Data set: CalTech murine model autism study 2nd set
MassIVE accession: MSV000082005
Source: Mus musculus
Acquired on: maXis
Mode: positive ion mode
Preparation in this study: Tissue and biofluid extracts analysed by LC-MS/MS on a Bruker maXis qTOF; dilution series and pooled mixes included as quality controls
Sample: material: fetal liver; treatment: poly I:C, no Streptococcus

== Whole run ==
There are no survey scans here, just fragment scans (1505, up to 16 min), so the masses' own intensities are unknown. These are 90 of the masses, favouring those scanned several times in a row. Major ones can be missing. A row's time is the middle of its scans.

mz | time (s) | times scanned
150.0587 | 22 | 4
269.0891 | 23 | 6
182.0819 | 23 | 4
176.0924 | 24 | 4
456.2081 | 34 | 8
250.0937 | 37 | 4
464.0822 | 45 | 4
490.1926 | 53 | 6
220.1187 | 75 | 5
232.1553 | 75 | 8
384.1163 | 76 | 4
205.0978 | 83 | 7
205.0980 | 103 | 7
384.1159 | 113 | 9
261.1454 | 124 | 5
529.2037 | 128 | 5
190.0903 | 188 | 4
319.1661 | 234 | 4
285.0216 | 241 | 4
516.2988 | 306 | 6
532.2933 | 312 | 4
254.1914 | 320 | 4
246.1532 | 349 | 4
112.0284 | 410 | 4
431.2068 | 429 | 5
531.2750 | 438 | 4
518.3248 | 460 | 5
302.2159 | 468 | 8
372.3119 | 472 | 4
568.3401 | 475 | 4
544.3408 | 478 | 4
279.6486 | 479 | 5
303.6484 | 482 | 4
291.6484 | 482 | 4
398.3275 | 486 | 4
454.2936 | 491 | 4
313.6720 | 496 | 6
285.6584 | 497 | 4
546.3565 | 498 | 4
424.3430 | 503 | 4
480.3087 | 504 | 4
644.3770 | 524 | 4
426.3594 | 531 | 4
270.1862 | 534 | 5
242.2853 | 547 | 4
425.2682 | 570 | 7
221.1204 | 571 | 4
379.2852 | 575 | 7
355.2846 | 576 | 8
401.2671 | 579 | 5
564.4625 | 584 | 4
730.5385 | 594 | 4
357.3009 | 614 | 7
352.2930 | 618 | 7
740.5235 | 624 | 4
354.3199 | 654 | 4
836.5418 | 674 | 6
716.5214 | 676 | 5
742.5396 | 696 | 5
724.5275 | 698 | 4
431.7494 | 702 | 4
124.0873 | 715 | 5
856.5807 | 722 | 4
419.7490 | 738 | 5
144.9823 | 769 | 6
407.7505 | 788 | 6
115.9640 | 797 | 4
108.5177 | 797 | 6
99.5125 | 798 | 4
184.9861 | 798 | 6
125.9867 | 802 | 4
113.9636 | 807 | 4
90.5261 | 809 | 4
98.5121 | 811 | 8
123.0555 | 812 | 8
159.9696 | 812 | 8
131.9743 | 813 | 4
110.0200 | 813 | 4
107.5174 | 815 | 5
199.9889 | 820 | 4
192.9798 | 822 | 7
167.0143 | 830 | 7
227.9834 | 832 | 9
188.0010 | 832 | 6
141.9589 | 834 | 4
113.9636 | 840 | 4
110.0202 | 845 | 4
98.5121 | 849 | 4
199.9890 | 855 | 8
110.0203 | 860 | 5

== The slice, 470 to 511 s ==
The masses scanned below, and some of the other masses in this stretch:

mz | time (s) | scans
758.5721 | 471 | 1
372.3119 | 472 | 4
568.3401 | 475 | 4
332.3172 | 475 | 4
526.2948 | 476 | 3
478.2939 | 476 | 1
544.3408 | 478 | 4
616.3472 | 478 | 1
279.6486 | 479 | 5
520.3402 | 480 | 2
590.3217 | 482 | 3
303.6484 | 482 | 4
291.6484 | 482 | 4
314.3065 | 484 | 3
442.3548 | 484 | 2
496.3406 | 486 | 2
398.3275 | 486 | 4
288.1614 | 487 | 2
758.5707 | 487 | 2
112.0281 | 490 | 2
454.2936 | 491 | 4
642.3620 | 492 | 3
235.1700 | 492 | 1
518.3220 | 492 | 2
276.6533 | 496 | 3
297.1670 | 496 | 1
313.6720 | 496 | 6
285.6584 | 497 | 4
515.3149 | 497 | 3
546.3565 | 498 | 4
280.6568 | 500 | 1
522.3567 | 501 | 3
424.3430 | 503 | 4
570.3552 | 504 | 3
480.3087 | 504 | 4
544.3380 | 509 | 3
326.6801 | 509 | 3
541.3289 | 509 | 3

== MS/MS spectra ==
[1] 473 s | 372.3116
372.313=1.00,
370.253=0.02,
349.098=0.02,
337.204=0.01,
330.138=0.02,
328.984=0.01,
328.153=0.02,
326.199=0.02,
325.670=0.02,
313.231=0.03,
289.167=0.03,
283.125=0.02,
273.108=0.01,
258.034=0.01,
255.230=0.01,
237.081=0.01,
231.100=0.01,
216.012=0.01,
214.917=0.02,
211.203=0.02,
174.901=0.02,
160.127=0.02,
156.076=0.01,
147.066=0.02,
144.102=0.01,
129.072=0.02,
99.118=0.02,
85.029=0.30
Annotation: The ion is C21H42NO4+. Estimated probability 0.98.
Annotated peaks: 372.313 = precursor; 255.230 = C16H31O2+; 147.066 = C6H11O4+; 144.102 = C7H14NO2+; 85.029 = C4H5O2+

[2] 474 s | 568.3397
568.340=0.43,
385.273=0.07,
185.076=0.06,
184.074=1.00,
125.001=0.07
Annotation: The ion is C30H51NO7P+. Estimated probability 0.99.
Annotated peaks: 568.340 = precursor; 184.074 = C5H15NO4P+; 125.001 = C2H6O4P+

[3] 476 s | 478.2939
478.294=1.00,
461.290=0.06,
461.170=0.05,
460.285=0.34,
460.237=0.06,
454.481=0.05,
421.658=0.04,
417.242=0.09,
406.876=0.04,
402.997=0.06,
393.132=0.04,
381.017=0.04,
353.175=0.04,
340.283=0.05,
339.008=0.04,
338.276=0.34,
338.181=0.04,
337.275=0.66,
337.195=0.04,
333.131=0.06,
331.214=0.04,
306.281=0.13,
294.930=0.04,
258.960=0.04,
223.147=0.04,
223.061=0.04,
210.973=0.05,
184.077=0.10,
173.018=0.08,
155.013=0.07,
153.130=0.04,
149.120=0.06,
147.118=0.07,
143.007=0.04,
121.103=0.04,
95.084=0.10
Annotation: The ion is C23H45NO7P+. Estimated probability 0.98.
Annotated peaks: 478.294 = precursor; 460.285 = C23H43NO6P+ (loss of H2O); 417.242 = C21H38O6P+ (loss of C2H7NO); 353.175 = C15H30O7P+; 337.275 = C21H37O3+; 306.281 = C20H36NO+; 184.077 = C12H10NO+; 147.118 = C11H15+; 95.084 = C7H11+

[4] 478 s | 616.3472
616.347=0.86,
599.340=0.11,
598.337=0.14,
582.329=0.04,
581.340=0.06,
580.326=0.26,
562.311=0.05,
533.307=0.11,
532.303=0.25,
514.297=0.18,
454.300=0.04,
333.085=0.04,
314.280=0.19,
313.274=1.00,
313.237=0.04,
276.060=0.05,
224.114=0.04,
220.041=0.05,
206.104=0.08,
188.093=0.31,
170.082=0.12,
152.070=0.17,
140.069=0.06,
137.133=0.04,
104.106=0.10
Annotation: Ion C27H55NO12P+, likely [M+H]+ of C27H54NO12P; structure open. Estimated probability 0.83.
Annotated peaks: 616.347 = precursor; 598.337 = C27H53NO11P+ (loss of H2O); 580.326 = C27H51NO10P+ (loss of 2 H2O); 532.303 = C26H47NO8P+; 454.300 = C21H44NO9+; 313.274 = C19H37O3+; 313.237 = C18H33O4+; 224.114 = C8H18NO6+; 188.093 = C8H14NO4+; 170.082 = C8H12NO3+; 152.070 = C8H10NO2+; 137.133 = C10H17+; 104.106 = C5H14NO+
Chance of each structure for C27H54NO12P [M+H]+: CCCCCCCCCCCCCCCC(=O)OCC(O)COP(=O)(O)OCCNCC1(O)OCC(O)C(O)C1O, p=0.18; CCCCCCCCCCCCCCCC(=O)OC(CO)COP(=O)(O)OCCNCC1(O)OCC(O)C(O)C1O, p=0.12; something else, p=0.70

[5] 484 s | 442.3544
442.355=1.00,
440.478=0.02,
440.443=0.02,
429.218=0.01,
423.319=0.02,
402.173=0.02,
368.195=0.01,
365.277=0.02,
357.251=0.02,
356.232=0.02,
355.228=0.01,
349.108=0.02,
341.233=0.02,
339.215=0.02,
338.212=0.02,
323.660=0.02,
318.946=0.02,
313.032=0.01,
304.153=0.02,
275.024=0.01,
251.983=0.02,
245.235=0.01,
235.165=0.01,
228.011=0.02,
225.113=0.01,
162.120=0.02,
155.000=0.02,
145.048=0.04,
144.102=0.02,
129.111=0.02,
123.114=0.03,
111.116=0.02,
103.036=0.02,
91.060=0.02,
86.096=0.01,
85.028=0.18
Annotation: Fragments are those of a acylcarnitine. Mass fits CAR 18:1;O, C25H47NO5, as [M+H]+.
Annotated peaks: 442.355 = precursor; 341.233 = C19H33O5+; 225.113 = C12H17O4+; 144.102 = C7H14NO2+; 111.116 = C8H15+; 86.096 = C5H12N+; 85.028 = C4H5O2+

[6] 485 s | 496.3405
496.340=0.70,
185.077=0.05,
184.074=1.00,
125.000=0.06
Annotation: The ion is C24H51NO7P+. Estimated probability 0.99.
Annotated peaks: 496.340 = precursor; 184.074 = C5H15NO4P+; 125.000 = C2H6O4P+

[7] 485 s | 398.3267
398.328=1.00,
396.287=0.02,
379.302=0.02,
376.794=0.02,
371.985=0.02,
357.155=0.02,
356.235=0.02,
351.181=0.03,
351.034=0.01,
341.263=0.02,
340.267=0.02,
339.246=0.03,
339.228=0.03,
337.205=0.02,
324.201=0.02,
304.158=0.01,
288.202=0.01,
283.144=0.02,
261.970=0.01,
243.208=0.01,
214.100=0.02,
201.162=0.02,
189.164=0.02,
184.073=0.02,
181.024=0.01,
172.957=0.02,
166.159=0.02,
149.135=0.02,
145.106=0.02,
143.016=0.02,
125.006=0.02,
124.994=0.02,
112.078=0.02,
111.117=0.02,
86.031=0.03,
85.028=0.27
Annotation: Best ion formula, uncertain: C23H44NO4+. Estimated probability 0.80.
Annotated peaks: 398.328 = precursor; 189.164 = C14H21+; 166.159 = C11H20N+; 111.117 = C8H15+; 85.028 = C4H5O2+

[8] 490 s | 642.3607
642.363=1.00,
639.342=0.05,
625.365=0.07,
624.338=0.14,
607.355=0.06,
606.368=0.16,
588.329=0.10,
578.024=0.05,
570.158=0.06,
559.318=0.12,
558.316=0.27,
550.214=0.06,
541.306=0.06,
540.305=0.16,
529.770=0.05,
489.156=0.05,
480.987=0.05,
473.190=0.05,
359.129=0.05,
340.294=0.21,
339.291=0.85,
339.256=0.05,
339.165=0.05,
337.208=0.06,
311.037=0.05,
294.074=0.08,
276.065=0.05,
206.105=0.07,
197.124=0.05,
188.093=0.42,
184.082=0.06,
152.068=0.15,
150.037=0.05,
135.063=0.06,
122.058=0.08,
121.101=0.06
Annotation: Losses from the precursor: 3 H2O to 588.329. Small ions: 121.101 C9H13+. Formula: undetermined. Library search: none.

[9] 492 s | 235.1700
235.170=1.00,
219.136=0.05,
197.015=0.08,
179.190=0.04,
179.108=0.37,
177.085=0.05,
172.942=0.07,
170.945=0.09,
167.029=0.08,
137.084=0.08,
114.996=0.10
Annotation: Best ion formula, uncertain: C15H23O2+.

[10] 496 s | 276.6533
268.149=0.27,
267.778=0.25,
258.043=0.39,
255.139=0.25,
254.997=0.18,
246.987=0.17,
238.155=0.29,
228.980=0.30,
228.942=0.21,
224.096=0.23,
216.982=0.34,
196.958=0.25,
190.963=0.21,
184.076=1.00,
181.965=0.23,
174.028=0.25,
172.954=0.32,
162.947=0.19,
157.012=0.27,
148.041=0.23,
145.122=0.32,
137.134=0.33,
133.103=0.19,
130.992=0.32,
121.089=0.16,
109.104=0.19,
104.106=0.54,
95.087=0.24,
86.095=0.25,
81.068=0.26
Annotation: Formula: undetermined. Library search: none.

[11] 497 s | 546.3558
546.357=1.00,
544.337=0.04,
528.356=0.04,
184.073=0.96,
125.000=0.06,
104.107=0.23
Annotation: Level 3: LPC 20:3 | C28H52NO7P | [M+H]+. The chain is known only by its carbons and double bonds.
Annotated peaks: 546.357 = precursor; 184.073 = C5H15NO4P+; 125.000 = C2H6O4P+; 104.107 = C5H14NO+

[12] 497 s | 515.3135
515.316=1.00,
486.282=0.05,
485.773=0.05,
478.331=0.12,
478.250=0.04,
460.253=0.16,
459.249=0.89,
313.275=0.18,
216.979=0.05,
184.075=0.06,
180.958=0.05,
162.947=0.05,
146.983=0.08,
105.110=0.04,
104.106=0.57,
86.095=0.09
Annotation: Losses from the precursor: C4H8 to 459.249. Small ions: 104.106 C5H14NO+, 86.095 C5H12N+. Formula: undetermined. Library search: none.

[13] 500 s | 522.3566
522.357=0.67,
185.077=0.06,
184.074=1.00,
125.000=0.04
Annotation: The ion is C26H53NO7P+. Estimated probability 1.00. Class: Glycerophospholipids.
Annotated peaks: 522.357 = precursor; 125.000 = C2H6O4P+

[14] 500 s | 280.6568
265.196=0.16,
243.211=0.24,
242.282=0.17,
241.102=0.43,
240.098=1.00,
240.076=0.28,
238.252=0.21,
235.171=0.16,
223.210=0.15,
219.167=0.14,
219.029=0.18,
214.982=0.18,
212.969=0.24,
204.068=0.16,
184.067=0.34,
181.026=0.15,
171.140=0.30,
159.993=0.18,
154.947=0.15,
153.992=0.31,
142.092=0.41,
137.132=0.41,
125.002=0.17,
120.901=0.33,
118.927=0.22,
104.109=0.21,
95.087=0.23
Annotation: Likely inorganic or metal-containing ion. A better scan would help confirm this. Estimated probability 0.70.

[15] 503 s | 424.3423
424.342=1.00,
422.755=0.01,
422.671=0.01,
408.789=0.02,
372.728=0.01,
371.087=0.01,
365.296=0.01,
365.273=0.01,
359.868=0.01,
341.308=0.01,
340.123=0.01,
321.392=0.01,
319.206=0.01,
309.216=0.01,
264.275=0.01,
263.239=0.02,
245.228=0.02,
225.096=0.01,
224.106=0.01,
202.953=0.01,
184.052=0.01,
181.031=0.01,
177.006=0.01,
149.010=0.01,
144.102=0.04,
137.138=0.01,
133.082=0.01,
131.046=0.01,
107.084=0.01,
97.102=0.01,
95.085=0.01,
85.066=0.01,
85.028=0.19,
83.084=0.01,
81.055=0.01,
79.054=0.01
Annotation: The ion is C25H46NO4+. Estimated probability 0.98.
Annotated peaks: 424.342 = precursor; 245.228 = C18H29+; 144.102 = C7H14NO2+; 97.102 = C7H13+; 95.085 = C7H11+; 85.066 = C5H9O+; 85.028 = C4H5O2+; 79.054 = C6H7+

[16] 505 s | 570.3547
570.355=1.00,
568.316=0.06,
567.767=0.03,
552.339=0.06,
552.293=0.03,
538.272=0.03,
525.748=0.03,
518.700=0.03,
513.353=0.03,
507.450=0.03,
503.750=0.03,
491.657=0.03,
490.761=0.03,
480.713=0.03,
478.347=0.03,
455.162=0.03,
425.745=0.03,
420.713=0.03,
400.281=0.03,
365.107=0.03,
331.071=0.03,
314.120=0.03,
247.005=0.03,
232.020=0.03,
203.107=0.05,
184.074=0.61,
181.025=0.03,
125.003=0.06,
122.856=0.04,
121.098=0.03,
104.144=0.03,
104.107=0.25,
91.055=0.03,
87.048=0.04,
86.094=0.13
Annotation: lysophosphatidylcholine; LPC 22:5; C30H52NO7P; [M+H]+.
Annotated peaks: 570.355 = precursor; 478.347 = C28H49NO3P+ (loss of C2H4O4); 400.281 = C18H43NO6P+; 203.107 = C13H15O2+; 184.074 = C5H15NO4P+; 181.025 = C5H10O5P+; 104.107 = C5H14NO+; 91.055 = C7H7+

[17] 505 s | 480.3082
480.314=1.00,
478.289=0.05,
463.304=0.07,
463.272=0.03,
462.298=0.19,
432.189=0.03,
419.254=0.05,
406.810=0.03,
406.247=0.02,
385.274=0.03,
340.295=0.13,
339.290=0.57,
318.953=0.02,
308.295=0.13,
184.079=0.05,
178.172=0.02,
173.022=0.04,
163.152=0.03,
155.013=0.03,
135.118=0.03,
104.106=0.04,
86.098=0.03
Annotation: Formula only (level 4): ion C23H47NO7P+; adduct uncertain.
Annotated peaks: 480.314 = precursor; 462.298 = C23H45NO6P+ (loss of H2O); 419.254 = C21H40O6P+ (loss of C2H7NO); 339.290 = C21H39O3+; 308.295 = C20H38NO+; 104.106 = C5H14NO+

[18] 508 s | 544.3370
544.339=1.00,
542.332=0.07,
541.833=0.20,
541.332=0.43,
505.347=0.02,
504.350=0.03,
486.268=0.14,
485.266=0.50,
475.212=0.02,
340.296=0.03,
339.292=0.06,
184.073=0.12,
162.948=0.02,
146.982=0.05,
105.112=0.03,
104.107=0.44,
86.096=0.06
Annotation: Ion C26H52NNaO7P+, likely [M+Na]+ of C26H52NO7P; structure open. Estimated probability 0.96.
Annotated peaks: 544.339 = precursor; 485.266 = C23H43NaO7P+ (loss of C3H9N); 146.982 = C2H5NaO4P+; 104.107 = C5H14NO+; 86.096 = C5H12N+

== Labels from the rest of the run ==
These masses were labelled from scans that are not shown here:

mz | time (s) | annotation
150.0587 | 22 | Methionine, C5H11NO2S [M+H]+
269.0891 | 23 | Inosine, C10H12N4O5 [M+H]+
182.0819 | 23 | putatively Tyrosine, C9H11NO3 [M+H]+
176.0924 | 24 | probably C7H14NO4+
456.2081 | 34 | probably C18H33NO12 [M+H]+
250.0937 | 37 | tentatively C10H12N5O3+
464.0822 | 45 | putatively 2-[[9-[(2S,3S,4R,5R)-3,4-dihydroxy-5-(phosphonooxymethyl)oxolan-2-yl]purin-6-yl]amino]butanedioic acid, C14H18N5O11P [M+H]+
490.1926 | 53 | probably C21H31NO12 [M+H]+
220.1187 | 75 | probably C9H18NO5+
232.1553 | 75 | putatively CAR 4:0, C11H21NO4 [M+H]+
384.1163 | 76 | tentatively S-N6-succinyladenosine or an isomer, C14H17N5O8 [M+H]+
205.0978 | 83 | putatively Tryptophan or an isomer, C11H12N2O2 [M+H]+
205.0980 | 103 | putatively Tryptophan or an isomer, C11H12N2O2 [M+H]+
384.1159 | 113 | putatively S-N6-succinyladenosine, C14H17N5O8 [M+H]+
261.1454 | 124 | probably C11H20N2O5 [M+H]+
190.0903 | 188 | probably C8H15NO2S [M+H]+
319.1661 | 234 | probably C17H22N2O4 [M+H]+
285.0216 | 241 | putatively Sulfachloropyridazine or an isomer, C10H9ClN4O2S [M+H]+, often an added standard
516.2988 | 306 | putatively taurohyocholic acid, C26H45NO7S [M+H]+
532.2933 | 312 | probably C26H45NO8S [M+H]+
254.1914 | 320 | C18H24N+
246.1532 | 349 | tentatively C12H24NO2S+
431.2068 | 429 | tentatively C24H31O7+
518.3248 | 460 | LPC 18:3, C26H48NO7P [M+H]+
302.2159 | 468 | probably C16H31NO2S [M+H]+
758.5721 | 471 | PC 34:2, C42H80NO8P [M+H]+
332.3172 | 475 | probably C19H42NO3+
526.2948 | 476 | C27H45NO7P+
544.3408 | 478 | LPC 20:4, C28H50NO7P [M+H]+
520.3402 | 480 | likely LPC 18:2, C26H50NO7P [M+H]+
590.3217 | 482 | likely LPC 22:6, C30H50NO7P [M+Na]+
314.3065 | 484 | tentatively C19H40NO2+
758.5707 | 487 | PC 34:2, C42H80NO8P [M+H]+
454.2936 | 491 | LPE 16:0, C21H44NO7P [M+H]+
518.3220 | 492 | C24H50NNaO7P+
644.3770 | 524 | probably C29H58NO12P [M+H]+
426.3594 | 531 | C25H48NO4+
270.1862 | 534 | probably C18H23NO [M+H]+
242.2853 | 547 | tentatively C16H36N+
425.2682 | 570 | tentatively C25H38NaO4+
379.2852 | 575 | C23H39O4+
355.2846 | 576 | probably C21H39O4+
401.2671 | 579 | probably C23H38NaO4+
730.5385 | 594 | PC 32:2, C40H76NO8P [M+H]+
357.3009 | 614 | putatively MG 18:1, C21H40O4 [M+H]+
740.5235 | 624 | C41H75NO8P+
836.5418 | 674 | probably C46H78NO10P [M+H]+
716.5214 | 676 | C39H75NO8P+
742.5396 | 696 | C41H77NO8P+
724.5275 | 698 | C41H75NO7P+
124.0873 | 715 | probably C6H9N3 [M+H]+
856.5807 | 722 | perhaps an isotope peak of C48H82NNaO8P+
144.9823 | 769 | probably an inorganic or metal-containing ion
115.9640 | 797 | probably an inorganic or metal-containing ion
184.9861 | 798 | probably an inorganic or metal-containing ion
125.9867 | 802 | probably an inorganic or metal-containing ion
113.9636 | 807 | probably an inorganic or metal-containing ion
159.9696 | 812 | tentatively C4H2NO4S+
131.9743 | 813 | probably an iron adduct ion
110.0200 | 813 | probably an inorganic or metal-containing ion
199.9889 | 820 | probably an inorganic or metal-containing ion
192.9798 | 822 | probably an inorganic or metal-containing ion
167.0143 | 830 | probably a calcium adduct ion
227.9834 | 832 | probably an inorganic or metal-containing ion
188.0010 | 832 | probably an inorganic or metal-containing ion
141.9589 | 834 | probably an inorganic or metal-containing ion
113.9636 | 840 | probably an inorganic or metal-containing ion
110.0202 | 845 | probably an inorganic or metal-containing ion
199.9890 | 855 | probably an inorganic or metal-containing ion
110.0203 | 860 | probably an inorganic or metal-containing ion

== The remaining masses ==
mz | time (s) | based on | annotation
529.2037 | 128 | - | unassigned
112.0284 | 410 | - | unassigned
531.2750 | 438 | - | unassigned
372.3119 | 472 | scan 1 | C21H42NO4+
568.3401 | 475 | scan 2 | C30H51NO7P+
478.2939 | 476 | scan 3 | C23H45NO7P+
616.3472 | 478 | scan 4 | probably C27H54NO12P [M+H]+
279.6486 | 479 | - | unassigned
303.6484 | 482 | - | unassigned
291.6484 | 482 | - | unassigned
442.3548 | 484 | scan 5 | CAR 18:1;O, C25H47NO5 [M+H]+
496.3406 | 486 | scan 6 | C24H51NO7P+
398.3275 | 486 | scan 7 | tentatively C23H44NO4+
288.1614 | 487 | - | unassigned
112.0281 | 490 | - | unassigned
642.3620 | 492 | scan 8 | unassigned
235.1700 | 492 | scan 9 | tentatively C15H23O2+
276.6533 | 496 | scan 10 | unassigned
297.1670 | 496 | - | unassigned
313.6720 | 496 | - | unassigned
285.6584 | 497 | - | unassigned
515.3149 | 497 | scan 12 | unassigned
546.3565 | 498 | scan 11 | LPC 20:3, C28H52NO7P [M+H]+
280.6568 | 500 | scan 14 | probably an inorganic or metal-containing ion
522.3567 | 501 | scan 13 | C26H53NO7P+
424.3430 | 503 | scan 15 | C25H46NO4+
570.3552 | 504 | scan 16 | LPC 22:5, C30H52NO7P [M+H]+
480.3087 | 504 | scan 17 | C23H47NO7P+
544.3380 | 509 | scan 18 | probably C26H52NO7P [M+Na]+
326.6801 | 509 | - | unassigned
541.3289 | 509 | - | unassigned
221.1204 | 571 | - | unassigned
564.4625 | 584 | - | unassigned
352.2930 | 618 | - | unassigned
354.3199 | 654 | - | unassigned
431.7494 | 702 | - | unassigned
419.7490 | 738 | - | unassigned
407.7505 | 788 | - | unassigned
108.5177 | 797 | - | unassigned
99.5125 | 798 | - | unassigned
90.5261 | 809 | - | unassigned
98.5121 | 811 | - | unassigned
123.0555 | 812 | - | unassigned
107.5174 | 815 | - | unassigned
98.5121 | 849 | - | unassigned